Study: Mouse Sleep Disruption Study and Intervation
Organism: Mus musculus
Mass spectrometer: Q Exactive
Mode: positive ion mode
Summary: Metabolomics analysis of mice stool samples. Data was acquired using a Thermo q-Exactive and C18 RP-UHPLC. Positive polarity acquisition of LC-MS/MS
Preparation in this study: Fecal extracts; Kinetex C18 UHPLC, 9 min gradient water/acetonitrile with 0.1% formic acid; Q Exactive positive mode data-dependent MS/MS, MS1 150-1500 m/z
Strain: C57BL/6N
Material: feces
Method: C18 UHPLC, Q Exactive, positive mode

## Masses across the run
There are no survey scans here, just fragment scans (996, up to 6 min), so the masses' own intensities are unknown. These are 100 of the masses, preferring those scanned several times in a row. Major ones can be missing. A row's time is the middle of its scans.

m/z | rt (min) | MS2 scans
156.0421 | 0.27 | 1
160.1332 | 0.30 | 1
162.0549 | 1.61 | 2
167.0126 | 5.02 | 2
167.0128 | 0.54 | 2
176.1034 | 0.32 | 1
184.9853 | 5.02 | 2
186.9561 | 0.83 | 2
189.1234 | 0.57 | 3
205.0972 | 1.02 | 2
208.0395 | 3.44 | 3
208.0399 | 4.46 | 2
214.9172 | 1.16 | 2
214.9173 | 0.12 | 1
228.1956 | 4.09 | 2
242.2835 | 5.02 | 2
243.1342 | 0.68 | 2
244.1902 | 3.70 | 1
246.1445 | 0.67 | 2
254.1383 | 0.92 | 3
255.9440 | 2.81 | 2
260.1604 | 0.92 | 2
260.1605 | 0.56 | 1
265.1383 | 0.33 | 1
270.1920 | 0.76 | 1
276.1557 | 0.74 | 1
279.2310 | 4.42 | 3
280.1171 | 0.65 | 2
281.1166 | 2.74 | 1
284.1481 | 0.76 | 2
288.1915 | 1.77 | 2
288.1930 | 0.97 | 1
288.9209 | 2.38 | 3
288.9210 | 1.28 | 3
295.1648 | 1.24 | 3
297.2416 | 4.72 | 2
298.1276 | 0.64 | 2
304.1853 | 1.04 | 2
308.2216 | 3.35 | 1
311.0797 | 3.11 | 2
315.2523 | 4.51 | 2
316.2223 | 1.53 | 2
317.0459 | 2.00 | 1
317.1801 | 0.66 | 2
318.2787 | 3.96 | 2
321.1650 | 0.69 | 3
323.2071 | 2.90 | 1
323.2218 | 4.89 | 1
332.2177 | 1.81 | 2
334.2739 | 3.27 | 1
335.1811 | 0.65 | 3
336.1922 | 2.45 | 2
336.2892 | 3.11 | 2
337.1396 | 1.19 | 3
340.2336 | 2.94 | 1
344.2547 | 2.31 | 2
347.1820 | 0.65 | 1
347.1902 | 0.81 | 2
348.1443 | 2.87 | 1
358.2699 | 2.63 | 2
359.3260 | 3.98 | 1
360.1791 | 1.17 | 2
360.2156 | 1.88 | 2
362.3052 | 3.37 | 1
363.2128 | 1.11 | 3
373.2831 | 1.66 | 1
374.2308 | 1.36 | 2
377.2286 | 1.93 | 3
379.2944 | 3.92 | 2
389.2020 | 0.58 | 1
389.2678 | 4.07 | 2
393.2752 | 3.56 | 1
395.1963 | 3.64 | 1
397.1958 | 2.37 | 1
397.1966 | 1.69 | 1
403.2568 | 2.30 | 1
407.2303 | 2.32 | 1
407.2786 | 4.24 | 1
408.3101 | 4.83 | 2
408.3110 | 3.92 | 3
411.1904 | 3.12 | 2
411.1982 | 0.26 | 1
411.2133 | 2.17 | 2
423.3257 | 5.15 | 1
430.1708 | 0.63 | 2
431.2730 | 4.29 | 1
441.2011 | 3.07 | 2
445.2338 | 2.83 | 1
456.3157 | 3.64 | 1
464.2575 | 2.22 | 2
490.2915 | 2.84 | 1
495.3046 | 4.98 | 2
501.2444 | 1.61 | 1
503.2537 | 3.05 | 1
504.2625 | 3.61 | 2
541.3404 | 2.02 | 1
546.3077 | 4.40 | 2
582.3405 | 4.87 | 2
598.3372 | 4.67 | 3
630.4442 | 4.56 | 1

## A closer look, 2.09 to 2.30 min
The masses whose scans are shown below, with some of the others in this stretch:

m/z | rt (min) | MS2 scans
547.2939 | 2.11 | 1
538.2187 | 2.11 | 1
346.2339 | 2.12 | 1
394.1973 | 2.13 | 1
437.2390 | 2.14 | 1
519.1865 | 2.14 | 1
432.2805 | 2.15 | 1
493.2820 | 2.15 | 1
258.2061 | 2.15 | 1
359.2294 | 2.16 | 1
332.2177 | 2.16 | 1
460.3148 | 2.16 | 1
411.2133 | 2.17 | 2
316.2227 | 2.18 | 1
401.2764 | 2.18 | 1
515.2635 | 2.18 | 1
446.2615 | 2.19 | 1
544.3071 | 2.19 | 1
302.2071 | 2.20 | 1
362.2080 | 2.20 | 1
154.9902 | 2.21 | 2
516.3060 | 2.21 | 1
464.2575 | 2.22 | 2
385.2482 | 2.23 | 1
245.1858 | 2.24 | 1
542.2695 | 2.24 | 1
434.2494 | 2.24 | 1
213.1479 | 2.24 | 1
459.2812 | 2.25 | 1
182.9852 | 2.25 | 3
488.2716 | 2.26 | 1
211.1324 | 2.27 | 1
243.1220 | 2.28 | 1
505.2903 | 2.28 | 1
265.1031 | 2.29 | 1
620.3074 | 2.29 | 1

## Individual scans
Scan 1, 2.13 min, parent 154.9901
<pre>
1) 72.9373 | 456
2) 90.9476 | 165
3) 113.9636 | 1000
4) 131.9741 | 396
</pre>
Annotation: Reads as inorganic or metal-containing ion. (p = 0.80)

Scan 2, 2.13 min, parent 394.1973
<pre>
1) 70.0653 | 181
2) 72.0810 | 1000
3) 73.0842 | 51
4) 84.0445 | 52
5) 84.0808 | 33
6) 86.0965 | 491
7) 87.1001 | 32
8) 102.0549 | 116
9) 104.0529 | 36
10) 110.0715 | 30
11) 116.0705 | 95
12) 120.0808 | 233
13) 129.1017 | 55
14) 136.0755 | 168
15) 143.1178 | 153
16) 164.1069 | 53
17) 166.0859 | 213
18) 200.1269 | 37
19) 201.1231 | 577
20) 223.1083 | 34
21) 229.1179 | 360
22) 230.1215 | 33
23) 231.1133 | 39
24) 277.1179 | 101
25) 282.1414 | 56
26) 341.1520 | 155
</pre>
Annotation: [M+H]+ of C19H27N3O6; a weak lead is Val-Glu-Phe, CC(C)C(N)C(=O)NC(CCC(=O)O)C(=O)NC(Cc1ccccc1)C(=O)O or something close to it. (p = 0.68). Class: Carboxylic acids and derivatives.
Fragment ions:
m/z 70.0653 C4H8N+
m/z 72.0810 C4H10N+
m/z 84.0445 C4H6NO+
m/z 86.0965 C5H12N+
m/z 102.0549 C4H8NO2+
m/z 116.0705 C5H10NO2+
m/z 120.0808 C8H10N+
m/z 129.1017 C6H13N2O+
m/z 136.0755 C8H10NO+
m/z 143.1178 C7H15N2O+
m/z 164.1069 C10H14NO+
m/z 166.0859 C9H12NO2+
m/z 201.1231 C9H17N2O3+
m/z 229.1179 C10H17N2O4+
m/z 277.1179 C14H17N2O4+

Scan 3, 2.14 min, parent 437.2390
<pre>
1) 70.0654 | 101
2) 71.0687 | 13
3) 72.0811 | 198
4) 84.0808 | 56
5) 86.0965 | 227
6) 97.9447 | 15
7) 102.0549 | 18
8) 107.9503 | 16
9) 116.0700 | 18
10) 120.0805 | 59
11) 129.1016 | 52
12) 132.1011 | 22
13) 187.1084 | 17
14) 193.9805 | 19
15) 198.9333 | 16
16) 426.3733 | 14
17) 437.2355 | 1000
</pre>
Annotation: Small ions: 120.0805 C8H10N+, 116.0700 C5H10NO2+, 102.0549 C4H8NO2+, 86.0965 C5H12N+, 84.0808 C5H10N+, 72.0811 C4H10N+, 70.0654 C4H8N+. Commonly read as 120.0805 (phenylalanine immonium), 86.0965 (leucine or isoleucine immonium), 84.0808 (lysine or pipecolate immonium), though other structures fit. Formula candidates: C21H33N4O6+ 0.21. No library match.

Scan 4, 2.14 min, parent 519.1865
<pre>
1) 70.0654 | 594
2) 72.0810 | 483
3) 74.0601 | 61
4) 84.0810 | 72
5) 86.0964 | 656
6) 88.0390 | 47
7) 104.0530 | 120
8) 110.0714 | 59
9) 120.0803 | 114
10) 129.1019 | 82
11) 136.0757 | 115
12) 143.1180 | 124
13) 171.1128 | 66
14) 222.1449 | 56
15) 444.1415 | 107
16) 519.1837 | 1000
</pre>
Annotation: Small ions: 171.1128 C8H15N2O2+, 143.1180 C7H15N2O+, 136.0757 C8H10NO+, 120.0803 C8H10N+, 88.0390 C3H6NO2+, 86.0964 C5H12N+, 84.0810 C5H10N+, 74.0601 C3H8NO+, 72.0810 C4H10N+, 70.0654 C4H8N+. Commonly read as 136.0757 (tyrosine immonium), 120.0803 (phenylalanine immonium), 86.0964 (leucine or isoleucine immonium), though other structures fit. No confident formula. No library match.

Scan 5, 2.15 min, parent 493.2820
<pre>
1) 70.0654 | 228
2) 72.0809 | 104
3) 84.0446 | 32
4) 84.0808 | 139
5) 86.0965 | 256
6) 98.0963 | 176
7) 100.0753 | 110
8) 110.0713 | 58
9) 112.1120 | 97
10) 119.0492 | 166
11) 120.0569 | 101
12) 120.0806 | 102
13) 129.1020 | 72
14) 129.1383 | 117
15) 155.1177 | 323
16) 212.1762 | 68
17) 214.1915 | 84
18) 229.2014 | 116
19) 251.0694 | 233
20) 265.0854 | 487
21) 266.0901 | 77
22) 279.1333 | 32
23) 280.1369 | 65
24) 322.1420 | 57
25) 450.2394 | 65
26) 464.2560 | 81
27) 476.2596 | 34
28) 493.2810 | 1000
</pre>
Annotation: [M+H]+ of C28H36N4O4; a weak lead is O=C1C2c3cc(ccc3OC2c2ccc(O)cc2)C2CC(O)=NCCCN1CCCCNCCCN2 or something close to it. (p = 0.51).
Structure candidates for C28H36N4O4 [M+H]+, most likely first:
O=C1C2c3cc(ccc3OC2c2ccc(O)cc2)C2CC(O)=NCCCN1CCCCNCCCN2 35%
O=C1CC2NCCCNCCCCN(CCCN1)C(=O)C=Cc1ccc(O)c(c1)Oc1ccc2cc1 12%
O=C1CC2NCCCNCCCCN(CCCN1)C(=O)C1c3c(cccc32)OC1c1ccc(O)cc1 11%
O=C1CC2NCCCCNCCCN(CCCN1)C(=O)C1c3cc2ccc3OC1c1ccc(O)cc1 6%
something else 36%
Fragment ions:
m/z 70.0654 C4H8N+
m/z 72.0809 C4H10N+
m/z 84.0446 C4H6NO+
m/z 84.0808 C5H10N+
m/z 86.0965 C5H12N+
m/z 98.0963 C6H12N+
m/z 100.0753 C5H10NO+
m/z 110.0713 C5H8N3+
m/z 112.1120 C7H14N+
m/z 119.0492 C8H7O+
m/z 120.0569 C8H8O+•
m/z 120.0806 C8H10N+
m/z 129.1020 C6H13N2O+
m/z 129.1383 C7H17N2+
m/z 155.1177 C8H15N2O+
m/z 212.1762 C11H22N3O+
m/z 214.1915 C11H24N3O+
m/z 229.2014 C11H25N4O+
m/z 251.0694 C16H11O3+
m/z 265.0854 C17H13O3+
m/z 279.1333 C14H19N2O4+
m/z 450.2394 C26H32N3O4+ (C2H5N lost)
m/z 464.2560 C27H34N3O4+ (CH3N lost)
m/z 493.2810 C28H37N4O4+ (precursor)

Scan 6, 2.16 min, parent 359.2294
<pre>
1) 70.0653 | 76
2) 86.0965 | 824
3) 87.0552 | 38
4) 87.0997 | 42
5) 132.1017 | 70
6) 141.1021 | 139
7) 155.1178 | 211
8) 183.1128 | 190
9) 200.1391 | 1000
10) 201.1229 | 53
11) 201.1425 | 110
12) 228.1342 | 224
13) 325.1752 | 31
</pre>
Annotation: [M+H]+ of C16H30N4O5; a weak lead is Asn-Leu-Ile, CCC(C)C(NC(=O)C(CC(C)C)NC(=O)C(N)CC(N)=O)C(=O)O or something close to it. (p = 0.52). Class: Polypeptides.
Fragment ions:
m/z 70.0653 C4H8N+
m/z 86.0965 C5H12N+
m/z 132.1017 C6H14NO2+
m/z 141.1021 C7H13N2O+
m/z 155.1178 C8H15N2O+
m/z 183.1128 C9H15N2O2+
m/z 200.1391 C9H18N3O2+
m/z 201.1229 C9H17N2O3+
m/z 228.1342 C10H18N3O3+

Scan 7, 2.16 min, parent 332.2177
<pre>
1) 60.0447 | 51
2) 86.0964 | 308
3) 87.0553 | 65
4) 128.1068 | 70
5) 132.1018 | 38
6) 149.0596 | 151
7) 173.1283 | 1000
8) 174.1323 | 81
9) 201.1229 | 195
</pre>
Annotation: Likely formula C15H29N3O5 ([M+H]+, ion C15H30N3O5+). (p = 0.98). Class: Carboxylic acids and derivatives.
Structure candidates for C15H29N3O5 [M+H]+, most likely first:
Ser-Ile-Ile, CCC(C)C(NC(=O)C(NC(=O)C(N)CO)C(C)CC)C(=O)O 16%
Ser-Ile-Leu, CCC(C)C(NC(=O)C(N)CO)C(=O)NC(CC(C)C)C(=O)O 10%
Ser-Leu-Leu, CC(C)CC(NC(=O)C(CC(C)C)NC(=O)C(N)CO)C(=O)O 4%
Ser-Leu-Ile, CCC(C)C(NC(=O)C(CC(C)C)NC(=O)C(N)CO)C(=O)O 4%
something else 66%
Fragment ions:
m/z 60.0447 C2H6NO+
m/z 86.0964 C5H12N+
m/z 87.0553 C3H7N2O+
m/z 128.1068 C7H14NO+
m/z 149.0596 C9H9O2+
m/z 173.1283 C8H17N2O2+
m/z 201.1229 C9H17N2O3+

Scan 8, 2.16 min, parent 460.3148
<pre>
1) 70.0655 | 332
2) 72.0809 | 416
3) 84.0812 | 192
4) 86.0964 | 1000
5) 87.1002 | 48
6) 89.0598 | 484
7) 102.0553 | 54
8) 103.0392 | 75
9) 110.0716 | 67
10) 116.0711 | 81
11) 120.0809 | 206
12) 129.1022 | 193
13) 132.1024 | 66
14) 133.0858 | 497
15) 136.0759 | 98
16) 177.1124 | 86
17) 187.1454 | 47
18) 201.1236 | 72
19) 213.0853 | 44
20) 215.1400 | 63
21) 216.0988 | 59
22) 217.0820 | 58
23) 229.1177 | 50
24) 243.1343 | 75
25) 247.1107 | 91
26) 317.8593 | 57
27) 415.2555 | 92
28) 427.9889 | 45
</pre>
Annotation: Small ions: 136.0759 C8H10NO+, 133.0858 C6H13O3+, 132.1024 C6H14NO2+, 129.1022 C6H13N2O+, 120.0809 C8H10N+, 116.0711 C5H10NO2+, 103.0392 C4H7O3+, 102.0553 C4H8NO2+, 89.0598 C4H9O2+, 86.0964 C5H12N+, 84.0812 C5H10N+, 72.0809 C4H10N+, 70.0655 C4H8N+. Commonly read as 133.0858 (polyethylene glycol unit), 120.0809 (phenylalanine immonium), 89.0598 (polyethylene glycol unit), though other structures fit. No confident formula. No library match.

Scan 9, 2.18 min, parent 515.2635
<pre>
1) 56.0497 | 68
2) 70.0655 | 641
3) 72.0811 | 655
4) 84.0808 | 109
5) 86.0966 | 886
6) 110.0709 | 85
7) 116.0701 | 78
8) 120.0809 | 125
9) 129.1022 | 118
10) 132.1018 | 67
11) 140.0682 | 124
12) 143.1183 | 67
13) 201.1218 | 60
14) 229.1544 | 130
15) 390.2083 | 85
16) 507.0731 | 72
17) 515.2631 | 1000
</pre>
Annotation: Appears at about the same time as scan 5, and the two masses fit one molecule, C28H36N4O4, as [M+H]+ there and [M+Na]+ here. That would make the ion C28H36N4NaO4+.
Fragment ions:
m/z 56.0497 C3H6N+
m/z 70.0655 C4H8N+
m/z 72.0811 C4H10N+
m/z 84.0808 C5H10N+
m/z 86.0966 C5H12N+
m/z 110.0709 C5H8N3+
m/z 116.0701 C5H10NO2+
m/z 120.0809 C8H10N+
m/z 129.1022 C6H13N2O+
m/z 132.1018 C6H14NO2+
m/z 140.0682 C5H11NNaO2+
m/z 143.1183 C7H15N2O+
m/z 201.1218 C7H18N2NaO3+
m/z 229.1544 C11H21N2O3+
m/z 515.2631 C28H36N4NaO4+ (precursor)

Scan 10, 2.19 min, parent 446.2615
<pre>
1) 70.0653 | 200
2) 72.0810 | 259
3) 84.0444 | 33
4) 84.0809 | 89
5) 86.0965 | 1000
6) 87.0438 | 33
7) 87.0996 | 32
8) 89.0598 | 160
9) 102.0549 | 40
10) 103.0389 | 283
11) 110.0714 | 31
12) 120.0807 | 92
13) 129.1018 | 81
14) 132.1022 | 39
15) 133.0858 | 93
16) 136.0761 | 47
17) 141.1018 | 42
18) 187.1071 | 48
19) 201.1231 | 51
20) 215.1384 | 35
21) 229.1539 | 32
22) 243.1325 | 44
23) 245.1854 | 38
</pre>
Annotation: Small ions: 120.0807 C8H10N+, 103.0389 C4H7O3+, 89.0598 C4H9O2+, 86.0965 C5H12N+, 84.0809 C5H10N+, 72.0810 C4H10N+, 70.0653 C4H8N+. Commonly read as 89.0598 (polyethylene glycol unit), 86.0965 (leucine or isoleucine immonium), 70.0653 (proline immonium), though other structures fit. No confident formula. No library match.

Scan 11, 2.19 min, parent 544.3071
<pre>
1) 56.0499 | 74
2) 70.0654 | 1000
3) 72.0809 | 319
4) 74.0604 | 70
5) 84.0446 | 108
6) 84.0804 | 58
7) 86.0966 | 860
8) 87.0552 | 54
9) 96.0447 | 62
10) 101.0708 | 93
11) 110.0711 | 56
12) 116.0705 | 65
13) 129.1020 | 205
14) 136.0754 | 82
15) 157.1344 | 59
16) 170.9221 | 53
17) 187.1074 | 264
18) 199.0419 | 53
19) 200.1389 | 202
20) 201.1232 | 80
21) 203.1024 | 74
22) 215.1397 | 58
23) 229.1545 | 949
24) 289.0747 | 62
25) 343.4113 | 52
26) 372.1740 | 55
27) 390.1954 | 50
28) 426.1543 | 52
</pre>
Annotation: Small ions: 116.0705 C5H10NO2+, 110.0711 C5H8N3+, 101.0708 C4H9N2O+, 96.0447 C5H6NO+, 87.0552 C3H7N2O+, 86.0966 C5H12N+, 84.0804 C5H10N+, 84.0446 C4H6NO+, 74.0604 C3H8NO+, 72.0809 C4H10N+, 70.0654 C4H8N+, 56.0499 C3H6N+. Commonly read as 86.0966 (leucine or isoleucine immonium), 70.0654 (proline immonium), though other structures fit. No confident formula. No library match.

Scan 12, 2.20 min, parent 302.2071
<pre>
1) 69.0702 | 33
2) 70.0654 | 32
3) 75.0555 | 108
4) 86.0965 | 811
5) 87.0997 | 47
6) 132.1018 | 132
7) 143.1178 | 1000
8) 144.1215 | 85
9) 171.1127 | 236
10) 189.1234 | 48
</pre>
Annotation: Likely formula C14H27N3O4 ([M+H]+, ion C14H28N3O4+). (p = 0.99).
Structure candidates for C14H27N3O4 [M+H]+, most likely first:
Gly-Ile-Ile, CCC(C)C(NC(=O)C(NC(=O)CN)C(C)CC)C(=O)O 17%
Gly-Leu-Ile, CCC(C)C(NC(=O)C(CC(C)C)NC(=O)CN)C(=O)O 5%
Gly-Ile-Leu, CCC(C)C(NC(=O)CN)C(=O)NC(CC(C)C)C(=O)O 4%
something else 74%
Fragment ions:
m/z 75.0555 C2H7N2O+
m/z 86.0965 C5H12N+
m/z 132.1018 C6H14NO2+
m/z 143.1178 C7H15N2O+
m/z 171.1127 C8H15N2O2+
m/z 189.1234 C8H17N2O3+

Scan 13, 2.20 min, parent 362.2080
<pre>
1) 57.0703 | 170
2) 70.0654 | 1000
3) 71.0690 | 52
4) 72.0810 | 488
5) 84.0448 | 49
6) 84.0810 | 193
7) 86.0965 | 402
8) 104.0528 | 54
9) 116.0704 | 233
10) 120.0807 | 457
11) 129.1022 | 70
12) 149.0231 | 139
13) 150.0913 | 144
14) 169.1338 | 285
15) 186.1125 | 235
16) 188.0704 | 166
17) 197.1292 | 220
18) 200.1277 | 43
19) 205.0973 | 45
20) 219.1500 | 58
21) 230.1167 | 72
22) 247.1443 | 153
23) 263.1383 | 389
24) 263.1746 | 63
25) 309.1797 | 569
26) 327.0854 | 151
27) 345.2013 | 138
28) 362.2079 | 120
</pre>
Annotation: Tentative composition C19H28N3O4+. This scan alone may not settle the call. (p = 0.72).
Fragment ions:
m/z 57.0703 C4H9+
m/z 70.0654 C4H8N+
m/z 72.0810 C4H10N+
m/z 84.0448 C4H6NO+
m/z 84.0810 C5H10N+
m/z 86.0965 C5H12N+
m/z 116.0704 C5H10NO2+
m/z 120.0807 C8H10N+
m/z 129.1022 C6H13N2O+
m/z 149.0231 C8H5O3+
m/z 150.0913 C9H12NO+
m/z 169.1338 C9H17N2O+
m/z 186.1125 C9H16NO3+
m/z 188.0704 C11H10NO2+
m/z 197.1292 C10H17N2O2+
m/z 200.1277 C10H18NO3+
m/z 205.0973 C11H13N2O2+
m/z 219.1500 C13H19N2O+
m/z 230.1167 C14H16NO2+
m/z 247.1443 C14H19N2O2+
m/z 263.1383 C14H19N2O3+ (C5H9NO lost)
m/z 263.1746 C15H23N2O2+ (C4H5NO2 lost)
m/z 309.1797 C16H25N2O4+ (C3H3N lost)
m/z 362.2079 C19H28N3O4+ (precursor)

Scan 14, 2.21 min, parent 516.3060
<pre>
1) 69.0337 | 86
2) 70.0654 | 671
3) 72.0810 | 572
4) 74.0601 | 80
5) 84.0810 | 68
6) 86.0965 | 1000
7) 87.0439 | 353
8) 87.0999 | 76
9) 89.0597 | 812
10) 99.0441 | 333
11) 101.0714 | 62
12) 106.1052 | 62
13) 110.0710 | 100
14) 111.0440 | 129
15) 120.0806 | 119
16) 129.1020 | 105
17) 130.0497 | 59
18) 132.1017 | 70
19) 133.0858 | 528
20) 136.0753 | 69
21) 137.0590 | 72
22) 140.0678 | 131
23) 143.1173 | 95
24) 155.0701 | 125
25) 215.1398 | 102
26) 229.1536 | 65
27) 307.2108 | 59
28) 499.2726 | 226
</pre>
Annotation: Small ions: 133.0858 C6H13O3+, 130.0497 C5H8NO3+, 120.0806 C8H10N+, 111.0440 C6H7O2+, 110.0710 C5H8N3+, 101.0714 C4H9N2O+, 99.0441 C5H7O2+, 89.0597 C4H9O2+, 87.0439 C4H7O2+, 86.0965 C5H12N+, 84.0810 C5H10N+, 74.0601 C3H8NO+, 72.0810 C4H10N+, 70.0654 C4H8N+, 69.0337 C4H5O+. Commonly read as 133.0858 (polyethylene glycol unit), 89.0597 (polyethylene glycol unit), 86.0965 (leucine or isoleucine immonium), though other structures fit. Formula candidates: C28H42N3O6+ 0.23. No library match.

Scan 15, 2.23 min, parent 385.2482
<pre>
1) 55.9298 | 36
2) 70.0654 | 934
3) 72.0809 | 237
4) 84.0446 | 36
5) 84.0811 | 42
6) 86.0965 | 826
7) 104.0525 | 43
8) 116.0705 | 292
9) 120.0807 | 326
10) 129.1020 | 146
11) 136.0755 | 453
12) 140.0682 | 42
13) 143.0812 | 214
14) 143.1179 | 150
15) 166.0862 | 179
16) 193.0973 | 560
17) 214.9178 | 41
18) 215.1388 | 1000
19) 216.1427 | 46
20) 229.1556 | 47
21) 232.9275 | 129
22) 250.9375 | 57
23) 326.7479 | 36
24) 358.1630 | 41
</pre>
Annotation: Formula candidates: C23H33N2O3+ 0.66. If right, neutral C23H32N2O3, [M+H]+. Assuming C23H33N2O3+: fragments: 229.1556 C11H21N2O3+, 215.1388 C10H19N2O3+, 193.0973 C10H13N2O2+, 166.0862 C9H12NO2+, 143.1179 C7H15N2O+, 143.0812 C6H11N2O2+, 136.0755 C8H10NO+, 129.1020 C6H13N2O+, 120.0807 C8H10N+, 116.0705 C5H10NO2+, 86.0965 C5H12N+, 84.0811 C5H10N+, 72.0809 C4H10N+, 70.0654 C4H8N+. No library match.

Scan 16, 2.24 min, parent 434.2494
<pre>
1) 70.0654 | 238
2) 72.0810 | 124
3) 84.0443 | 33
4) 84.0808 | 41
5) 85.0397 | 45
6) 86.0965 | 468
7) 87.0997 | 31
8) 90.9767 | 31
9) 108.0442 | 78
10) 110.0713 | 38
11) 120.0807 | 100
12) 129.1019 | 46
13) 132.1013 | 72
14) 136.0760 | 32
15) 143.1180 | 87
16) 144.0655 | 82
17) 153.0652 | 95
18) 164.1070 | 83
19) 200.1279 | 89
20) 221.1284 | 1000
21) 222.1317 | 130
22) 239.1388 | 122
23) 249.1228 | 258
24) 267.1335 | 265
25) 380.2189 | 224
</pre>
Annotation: Tentative composition C19H36N3O8+. Another ion of the same compound would help confirm this. (p = 0.51).
Fragment ions:
m/z 70.0654 C4H8N+
m/z 72.0810 C4H10N+
m/z 84.0808 C5H10N+
m/z 85.0397 C3H5N2O+
m/z 86.0965 C5H12N+
m/z 108.0442 C6H6NO+
m/z 120.0807 C8H10N+
m/z 129.1019 C6H13N2O+
m/z 132.1013 C6H14NO2+
m/z 143.1180 C7H15N2O+
m/z 144.0655 C6H10NO3+
m/z 153.0652 C7H9N2O2+
m/z 164.1070 C10H14NO+
m/z 200.1279 C10H18NO3+
m/z 221.1284 C12H17N2O2+
m/z 239.1388 C12H19N2O3+
m/z 380.2189 C19H30N3O5+ (3 H2O lost)

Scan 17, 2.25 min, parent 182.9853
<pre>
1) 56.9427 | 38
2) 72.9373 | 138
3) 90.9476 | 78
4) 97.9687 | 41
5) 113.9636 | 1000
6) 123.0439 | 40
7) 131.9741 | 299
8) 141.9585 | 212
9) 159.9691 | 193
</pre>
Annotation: Reads as inorganic or metal-containing ion. (p = 0.80)

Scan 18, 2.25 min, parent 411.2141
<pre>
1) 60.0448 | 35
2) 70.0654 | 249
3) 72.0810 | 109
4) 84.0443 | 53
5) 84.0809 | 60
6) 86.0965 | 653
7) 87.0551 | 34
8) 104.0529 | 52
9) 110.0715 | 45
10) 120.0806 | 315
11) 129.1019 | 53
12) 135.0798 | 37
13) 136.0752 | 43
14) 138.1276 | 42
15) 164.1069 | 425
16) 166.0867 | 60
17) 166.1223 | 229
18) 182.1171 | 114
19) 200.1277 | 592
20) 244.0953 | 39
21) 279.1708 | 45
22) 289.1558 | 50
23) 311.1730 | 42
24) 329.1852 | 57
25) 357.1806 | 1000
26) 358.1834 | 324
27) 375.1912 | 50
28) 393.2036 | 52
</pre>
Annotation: Tentative composition C20H31N2O7+. This scan alone may not settle the call. (p = 0.80).
Fragment ions:
m/z 70.0654 C4H8N+
m/z 72.0810 C4H10N+
m/z 84.0443 C4H6NO+
m/z 84.0809 C5H10N+
m/z 86.0965 C5H12N+
m/z 120.0806 C8H10N+
m/z 129.1019 C6H13N2O+
m/z 136.0752 C8H10NO+
m/z 138.1276 C9H16N+
m/z 164.1069 C10H14NO+
m/z 166.0867 C9H12NO2+
m/z 166.1223 C10H16NO+
m/z 182.1171 C10H16NO2+
m/z 200.1277 C10H18NO3+
m/z 279.1708 C15H23N2O3+
m/z 289.1558 C16H21N2O3+
m/z 329.1852 C19H25N2O3+
m/z 357.1806 C20H25N2O4+ (3 H2O lost)
m/z 375.1912 C20H27N2O5+ (2 H2O lost)
m/z 393.2036 C20H29N2O6+ (H2O lost)

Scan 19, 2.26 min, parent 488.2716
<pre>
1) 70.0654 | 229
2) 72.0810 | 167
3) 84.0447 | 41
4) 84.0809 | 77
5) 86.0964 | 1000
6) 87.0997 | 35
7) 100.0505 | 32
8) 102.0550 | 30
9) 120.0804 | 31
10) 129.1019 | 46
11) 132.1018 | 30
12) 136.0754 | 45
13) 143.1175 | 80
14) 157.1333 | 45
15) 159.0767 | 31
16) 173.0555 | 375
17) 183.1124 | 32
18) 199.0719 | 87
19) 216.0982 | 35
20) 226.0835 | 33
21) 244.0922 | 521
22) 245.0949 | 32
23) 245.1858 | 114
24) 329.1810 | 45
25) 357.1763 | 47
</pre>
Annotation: Tentative composition C21H38N5O8+. (p = 0.61).
Fragment ions:
m/z 70.0654 C4H8N+
m/z 72.0810 C4H10N+
m/z 84.0447 C4H6NO+
m/z 84.0809 C5H10N+
m/z 86.0964 C5H12N+
m/z 129.1019 C6H13N2O+
m/z 136.0754 C8H10NO+
m/z 143.1175 C7H15N2O+
m/z 157.1333 C8H17N2O+
m/z 173.0555 C6H9N2O4+
m/z 199.0719 C8H11N2O4+
m/z 244.0922 C9H14N3O5+
m/z 245.1858 C12H25N2O3+
m/z 329.1810 C14H25N4O5+
m/z 357.1763 C15H25N4O6+

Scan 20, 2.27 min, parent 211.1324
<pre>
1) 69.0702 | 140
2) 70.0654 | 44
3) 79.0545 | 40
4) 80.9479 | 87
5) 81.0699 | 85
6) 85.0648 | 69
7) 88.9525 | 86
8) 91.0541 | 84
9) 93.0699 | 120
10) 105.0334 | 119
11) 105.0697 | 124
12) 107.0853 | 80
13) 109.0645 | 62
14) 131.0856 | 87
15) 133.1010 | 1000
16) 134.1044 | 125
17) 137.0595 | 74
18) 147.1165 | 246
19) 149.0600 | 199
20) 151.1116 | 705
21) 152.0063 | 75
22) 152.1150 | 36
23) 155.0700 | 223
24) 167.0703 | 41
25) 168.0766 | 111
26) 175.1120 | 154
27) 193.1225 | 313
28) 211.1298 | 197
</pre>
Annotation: Likely Jasmonic acid, CCC=CCC1C(=O)CCC1CC(=O)O (C12H18O3, [M+H]+). (p = 0.81).
Structure candidates for C12H18O3 [M+H]+, most likely first:
Jasmonic acid, CCC=CCC1C(=O)CCC1CC(=O)O 81%
something else 19%
Fragment ions:
m/z 69.0702 C5H9+
m/z 81.0699 C6H9+
m/z 85.0648 C5H9O+
m/z 91.0541 C7H7+
m/z 93.0699 C7H9+
m/z 105.0334 C7H5O+
m/z 105.0697 C8H9+
m/z 107.0853 C8H11+
m/z 109.0645 C7H9O+
m/z 131.0856 C10H11+
m/z 133.1010 C10H13+ (C2H6O3 lost)
m/z 137.0595 C8H9O2+ (C4H10O lost)
m/z 147.1165 C11H15+ (CH2O2 + H2O lost)
m/z 149.0600 C9H9O2+
m/z 151.1116 C10H15O+ (C2H4O2 lost)
m/z 155.0700 C8H11O3+ (C4H8 lost)
m/z 167.0703 C9H11O3+ (C3H8 lost)
m/z 175.1120 C12H15O+ (2 H2O lost)
m/z 193.1225 C12H17O2+ (H2O lost)

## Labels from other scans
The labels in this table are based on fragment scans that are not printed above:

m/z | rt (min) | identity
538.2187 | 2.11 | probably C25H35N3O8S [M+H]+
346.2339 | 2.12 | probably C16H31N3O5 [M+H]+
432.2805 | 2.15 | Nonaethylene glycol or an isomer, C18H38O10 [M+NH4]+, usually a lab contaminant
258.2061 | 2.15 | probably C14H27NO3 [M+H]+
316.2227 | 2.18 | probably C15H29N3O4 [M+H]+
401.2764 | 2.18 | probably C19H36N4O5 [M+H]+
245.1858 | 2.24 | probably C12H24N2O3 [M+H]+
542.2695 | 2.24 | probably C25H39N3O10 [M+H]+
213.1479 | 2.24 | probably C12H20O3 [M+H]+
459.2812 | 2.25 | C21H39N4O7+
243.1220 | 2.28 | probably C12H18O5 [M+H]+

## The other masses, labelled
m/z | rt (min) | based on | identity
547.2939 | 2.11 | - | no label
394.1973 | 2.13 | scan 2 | tentatively Val-Glu-Phe or an isomer, C19H27N3O6 [M+H]+
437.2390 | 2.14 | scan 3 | no label
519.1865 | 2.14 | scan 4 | no label
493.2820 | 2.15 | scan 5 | tentatively O=C1C2c3cc(ccc3OC2c2ccc(O)cc2)C2CC(O)=NCCCN1CCCCNCCCN2 or an isomer, C28H36N4O4 [M+H]+
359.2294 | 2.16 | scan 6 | tentatively Asn-Leu-Ile or an isomer, C16H30N4O5 [M+H]+
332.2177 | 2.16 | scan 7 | probably C15H29N3O5 [M+H]+
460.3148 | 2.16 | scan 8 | no label
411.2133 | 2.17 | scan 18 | tentatively C20H31N2O7+
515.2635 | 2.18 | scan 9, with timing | probably [M+Na]+ of the molecule that gives 493.2820 (C28H36N4O4)
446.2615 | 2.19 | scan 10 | no label
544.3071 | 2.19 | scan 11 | no label
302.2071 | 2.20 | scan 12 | probably C14H27N3O4 [M+H]+
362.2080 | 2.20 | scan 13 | tentatively C19H28N3O4+
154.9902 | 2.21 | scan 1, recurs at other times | probably an inorganic or metal-containing ion (perhaps background, or a peak's tail)
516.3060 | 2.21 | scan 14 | no label
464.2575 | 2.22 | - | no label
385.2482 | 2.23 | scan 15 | no label
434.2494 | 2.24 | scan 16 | tentatively C19H36N3O8+
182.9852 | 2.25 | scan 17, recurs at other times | probably an inorganic or metal-containing ion (perhaps background, or a peak's tail)
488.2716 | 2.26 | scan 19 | tentatively C21H38N5O8+
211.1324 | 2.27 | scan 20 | likely Jasmonic acid, C12H18O3 [M+H]+
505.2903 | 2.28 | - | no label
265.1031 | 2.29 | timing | probably [M+Na]+ of the molecule that gives 243.1220 (C12H18O5)
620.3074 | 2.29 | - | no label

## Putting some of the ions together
- At 2.15 min, 2 masses probably come from one molecule, tentatively O=C1C2c3cc(ccc3OC2c2ccc(O)cc2)C2CC(O)=NCCCN1CCCCNCCCN2 or an isomer (C28H36N4O4): 493.2820 [M+H]+ and 515.2635 [M+Na]+.
- At 2.28 min, 2 masses probably come from one molecule, C12H18O5: 243.1220 [M+H]+ and 265.1031 [M+Na]+.